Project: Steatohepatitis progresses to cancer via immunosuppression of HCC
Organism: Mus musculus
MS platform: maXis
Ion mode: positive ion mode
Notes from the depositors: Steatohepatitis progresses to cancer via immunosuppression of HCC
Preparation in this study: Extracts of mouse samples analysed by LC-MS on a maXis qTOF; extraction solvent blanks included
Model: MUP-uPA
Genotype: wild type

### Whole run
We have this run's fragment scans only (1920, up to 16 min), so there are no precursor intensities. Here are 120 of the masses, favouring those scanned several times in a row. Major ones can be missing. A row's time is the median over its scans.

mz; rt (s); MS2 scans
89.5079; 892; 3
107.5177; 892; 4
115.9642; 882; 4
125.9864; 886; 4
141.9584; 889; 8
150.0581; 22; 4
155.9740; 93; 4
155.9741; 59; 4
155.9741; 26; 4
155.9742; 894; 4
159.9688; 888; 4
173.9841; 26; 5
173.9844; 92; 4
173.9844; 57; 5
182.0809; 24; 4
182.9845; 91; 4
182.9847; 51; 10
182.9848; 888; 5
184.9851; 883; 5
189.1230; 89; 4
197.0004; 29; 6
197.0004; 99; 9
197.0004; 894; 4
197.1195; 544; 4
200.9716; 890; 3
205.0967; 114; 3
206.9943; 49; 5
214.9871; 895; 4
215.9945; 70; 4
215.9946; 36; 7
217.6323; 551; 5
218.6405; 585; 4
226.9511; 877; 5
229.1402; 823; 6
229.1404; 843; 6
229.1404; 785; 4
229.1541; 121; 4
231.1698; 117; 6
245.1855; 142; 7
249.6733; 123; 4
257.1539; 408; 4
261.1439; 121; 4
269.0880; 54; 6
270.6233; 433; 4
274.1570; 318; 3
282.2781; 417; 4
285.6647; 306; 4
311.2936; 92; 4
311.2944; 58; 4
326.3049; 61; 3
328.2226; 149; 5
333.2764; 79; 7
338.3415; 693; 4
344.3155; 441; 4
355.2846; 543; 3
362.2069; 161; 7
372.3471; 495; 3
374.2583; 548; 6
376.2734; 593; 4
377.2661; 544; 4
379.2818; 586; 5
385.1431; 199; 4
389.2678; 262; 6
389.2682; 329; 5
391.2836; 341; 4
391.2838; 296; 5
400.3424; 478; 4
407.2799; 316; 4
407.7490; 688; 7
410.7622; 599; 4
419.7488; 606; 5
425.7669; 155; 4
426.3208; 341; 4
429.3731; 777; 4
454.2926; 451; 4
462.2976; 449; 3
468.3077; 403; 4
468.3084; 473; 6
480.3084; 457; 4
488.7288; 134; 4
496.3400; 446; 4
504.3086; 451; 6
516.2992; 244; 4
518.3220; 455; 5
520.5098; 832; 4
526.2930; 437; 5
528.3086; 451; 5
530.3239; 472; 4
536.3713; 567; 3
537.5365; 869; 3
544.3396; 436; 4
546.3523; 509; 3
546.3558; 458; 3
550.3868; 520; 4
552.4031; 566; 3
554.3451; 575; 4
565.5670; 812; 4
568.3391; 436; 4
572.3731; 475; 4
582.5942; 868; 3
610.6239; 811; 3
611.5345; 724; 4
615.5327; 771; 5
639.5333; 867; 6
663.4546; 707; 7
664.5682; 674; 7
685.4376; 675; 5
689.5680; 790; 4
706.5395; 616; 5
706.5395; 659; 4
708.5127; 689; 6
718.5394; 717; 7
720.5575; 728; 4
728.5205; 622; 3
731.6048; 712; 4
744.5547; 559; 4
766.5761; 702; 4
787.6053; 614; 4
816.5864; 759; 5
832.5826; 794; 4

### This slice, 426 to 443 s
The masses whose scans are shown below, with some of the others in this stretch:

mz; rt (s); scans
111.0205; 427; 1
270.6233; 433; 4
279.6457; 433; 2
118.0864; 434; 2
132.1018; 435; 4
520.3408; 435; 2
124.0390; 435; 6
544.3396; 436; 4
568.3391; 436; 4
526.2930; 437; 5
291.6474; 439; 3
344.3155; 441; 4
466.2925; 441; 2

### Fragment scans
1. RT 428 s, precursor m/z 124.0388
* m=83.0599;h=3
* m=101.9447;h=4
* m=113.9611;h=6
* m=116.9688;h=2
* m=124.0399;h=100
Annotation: Best ion formula, uncertain: C6H6NO2+. This scan alone may not settle the call.

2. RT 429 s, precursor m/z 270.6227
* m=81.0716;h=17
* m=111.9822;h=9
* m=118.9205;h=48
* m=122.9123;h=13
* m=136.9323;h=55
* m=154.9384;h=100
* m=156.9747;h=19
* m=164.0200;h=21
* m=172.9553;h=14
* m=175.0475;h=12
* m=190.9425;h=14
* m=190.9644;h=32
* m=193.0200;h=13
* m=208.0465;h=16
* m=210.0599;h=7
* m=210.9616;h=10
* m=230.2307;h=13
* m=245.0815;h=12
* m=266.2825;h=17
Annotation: Reads as inorganic or metal-containing ion. Confidence 0.65.

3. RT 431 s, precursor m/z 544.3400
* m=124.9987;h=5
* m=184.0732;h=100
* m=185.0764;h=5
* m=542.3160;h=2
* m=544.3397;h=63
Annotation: A weak lead: LPC 20:4, C28H50NO7P, [M+H]+. Confidence 0.53.
Peak formulas, by exact mass: 184.0732 = C5H15NO4P+; 544.3397 = C28H51NO7P+ precursor

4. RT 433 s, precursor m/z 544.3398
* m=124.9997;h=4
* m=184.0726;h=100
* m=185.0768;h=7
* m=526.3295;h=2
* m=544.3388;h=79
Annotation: A weak lead: LPC 20:4, C28H50NO7P, [M+H]+. Confidence 0.53.
Peak formulas, by exact mass: 184.0726 = C5H15NO4P+; 544.3388 = C28H51NO7P+ precursor

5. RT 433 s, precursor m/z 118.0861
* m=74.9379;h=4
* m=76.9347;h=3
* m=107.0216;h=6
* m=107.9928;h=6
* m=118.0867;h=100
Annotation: Ion formula C5H12NO2+; adduct and structure open.

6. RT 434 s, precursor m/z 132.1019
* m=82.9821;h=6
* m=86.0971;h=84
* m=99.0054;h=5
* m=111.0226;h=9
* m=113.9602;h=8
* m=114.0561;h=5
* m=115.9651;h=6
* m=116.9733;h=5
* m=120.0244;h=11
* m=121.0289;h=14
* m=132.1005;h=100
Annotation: C6H14NO2+; most likely C6H13NO2 as [M+H]+. No structure assigned. Confidence 0.92. Likely class: Carboxylic acids and derivatives. This scan alone may not settle the call.
Possible structures for C6H13NO2 [M+H]+ (probability): 16% Isoleucine, CCC(C)C(N)C(=O)O; 5% Leucine, CC(C)CC(N)C(=O)O; 79% other
Peak formulas, by exact mass: 86.0971 = C5H12N+ (loss of CH2O2); 132.1005 = C6H14NO2+ precursor

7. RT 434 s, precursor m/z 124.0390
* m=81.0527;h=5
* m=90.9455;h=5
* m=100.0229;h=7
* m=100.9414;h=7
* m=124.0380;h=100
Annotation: Best ion formula, uncertain: C6H6NO2+.

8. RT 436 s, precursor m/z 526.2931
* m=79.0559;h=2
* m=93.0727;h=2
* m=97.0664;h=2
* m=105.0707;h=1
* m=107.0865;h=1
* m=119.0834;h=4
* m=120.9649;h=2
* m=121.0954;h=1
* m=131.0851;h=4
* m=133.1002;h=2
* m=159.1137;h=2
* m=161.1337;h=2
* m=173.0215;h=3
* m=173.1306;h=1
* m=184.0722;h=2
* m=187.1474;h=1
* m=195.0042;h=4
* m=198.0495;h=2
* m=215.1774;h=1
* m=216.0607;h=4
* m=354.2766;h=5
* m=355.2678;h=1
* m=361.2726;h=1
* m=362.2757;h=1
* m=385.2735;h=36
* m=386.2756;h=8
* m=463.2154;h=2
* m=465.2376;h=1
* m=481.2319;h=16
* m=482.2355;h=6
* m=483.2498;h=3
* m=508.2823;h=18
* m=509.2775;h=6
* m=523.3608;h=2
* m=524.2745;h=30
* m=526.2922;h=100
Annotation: C27H45NO7P+; most likely C27H44NO7P as [M+H]+. No structure assigned.

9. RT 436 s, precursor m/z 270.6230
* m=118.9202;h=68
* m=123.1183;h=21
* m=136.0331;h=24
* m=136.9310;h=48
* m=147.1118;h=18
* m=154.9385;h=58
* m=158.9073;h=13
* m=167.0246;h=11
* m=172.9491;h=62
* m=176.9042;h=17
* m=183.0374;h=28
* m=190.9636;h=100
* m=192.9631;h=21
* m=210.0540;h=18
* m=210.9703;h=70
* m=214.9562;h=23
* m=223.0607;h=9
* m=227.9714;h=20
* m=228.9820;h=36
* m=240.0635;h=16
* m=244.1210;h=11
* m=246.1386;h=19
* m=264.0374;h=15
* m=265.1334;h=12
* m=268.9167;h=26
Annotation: Reads as inorganic or metal-containing ion. Confidence 0.80.

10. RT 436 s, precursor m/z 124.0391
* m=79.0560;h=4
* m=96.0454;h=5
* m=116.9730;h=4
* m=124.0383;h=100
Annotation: Best ion formula, uncertain: C6H6NO2+.

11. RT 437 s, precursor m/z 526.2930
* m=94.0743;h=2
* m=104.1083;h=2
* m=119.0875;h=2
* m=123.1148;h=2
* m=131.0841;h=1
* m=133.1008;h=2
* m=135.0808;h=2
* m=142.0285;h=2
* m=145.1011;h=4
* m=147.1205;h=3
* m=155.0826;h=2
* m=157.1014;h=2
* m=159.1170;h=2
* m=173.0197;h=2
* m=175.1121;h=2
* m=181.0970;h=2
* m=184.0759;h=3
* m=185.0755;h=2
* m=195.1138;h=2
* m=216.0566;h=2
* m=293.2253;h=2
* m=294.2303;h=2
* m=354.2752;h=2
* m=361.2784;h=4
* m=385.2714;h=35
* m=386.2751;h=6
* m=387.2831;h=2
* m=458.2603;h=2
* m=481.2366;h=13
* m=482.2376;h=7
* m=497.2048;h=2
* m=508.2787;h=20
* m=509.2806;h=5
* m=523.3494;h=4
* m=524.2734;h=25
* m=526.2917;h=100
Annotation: Ion formula C27H45NO7P+; adduct and structure open.

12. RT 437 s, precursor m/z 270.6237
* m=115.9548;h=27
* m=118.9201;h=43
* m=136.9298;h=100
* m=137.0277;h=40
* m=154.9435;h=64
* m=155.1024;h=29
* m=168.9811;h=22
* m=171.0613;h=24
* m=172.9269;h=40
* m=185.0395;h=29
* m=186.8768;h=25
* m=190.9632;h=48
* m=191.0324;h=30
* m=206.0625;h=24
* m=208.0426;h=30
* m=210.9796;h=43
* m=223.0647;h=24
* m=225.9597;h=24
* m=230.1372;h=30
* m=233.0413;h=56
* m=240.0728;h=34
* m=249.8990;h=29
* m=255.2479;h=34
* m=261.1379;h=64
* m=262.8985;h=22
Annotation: Reads as inorganic or metal-containing ion. This scan alone may not settle the call. Confidence 0.78.

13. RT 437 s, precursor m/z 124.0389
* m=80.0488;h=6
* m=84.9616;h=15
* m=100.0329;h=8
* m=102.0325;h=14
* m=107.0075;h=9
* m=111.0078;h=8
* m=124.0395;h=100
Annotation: Best ion formula, uncertain: C6H6NO2+. This scan alone may not settle the call.

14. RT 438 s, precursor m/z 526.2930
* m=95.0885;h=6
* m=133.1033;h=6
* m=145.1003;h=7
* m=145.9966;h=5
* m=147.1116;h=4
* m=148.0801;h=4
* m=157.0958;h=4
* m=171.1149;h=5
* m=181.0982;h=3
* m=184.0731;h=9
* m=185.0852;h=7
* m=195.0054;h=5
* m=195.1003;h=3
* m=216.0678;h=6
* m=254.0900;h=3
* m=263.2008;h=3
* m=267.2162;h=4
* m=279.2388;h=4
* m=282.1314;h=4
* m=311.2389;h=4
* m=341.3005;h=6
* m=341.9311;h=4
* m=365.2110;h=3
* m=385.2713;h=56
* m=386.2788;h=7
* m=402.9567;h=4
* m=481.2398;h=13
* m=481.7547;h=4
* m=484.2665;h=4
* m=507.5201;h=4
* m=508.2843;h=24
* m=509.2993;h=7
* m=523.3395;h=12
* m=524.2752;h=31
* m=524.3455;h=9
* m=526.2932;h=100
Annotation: Best ion formula, uncertain: C27H45NO7P+.

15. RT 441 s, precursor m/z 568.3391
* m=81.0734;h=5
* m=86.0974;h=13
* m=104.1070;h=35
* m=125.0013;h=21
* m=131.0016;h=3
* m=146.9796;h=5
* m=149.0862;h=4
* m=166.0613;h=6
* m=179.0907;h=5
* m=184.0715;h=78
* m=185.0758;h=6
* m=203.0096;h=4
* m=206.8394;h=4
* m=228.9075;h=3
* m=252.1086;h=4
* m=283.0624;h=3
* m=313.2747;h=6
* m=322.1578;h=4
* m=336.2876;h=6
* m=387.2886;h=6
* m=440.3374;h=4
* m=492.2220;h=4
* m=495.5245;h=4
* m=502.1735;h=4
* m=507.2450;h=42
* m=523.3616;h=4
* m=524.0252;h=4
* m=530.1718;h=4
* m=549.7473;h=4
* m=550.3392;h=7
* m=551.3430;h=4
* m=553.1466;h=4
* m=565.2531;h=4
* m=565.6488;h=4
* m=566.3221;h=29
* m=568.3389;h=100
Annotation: Ion formula C30H51NO7P+; adduct and structure open. This scan alone may not settle the call.

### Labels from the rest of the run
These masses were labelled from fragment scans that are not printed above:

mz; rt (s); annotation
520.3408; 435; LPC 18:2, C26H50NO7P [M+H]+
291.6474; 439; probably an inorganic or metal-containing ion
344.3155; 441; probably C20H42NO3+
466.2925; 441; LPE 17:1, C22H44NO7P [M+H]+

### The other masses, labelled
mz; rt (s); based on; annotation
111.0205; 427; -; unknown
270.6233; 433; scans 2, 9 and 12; probably an inorganic or metal-containing ion
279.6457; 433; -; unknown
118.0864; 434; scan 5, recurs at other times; probably C5H12NO2+ (perhaps background, or a peak's tail)
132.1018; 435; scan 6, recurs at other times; probably C6H13NO2 [M+H]+ (perhaps background, or a peak's tail)
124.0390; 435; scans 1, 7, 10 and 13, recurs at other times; tentatively C6H6NO2+ (perhaps background, or a peak's tail)
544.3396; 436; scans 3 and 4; tentatively LPC 20:4, C28H50NO7P [M+H]+
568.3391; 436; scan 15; probably C30H51NO7P+
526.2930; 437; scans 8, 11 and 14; probably C27H44NO7P [M+H]+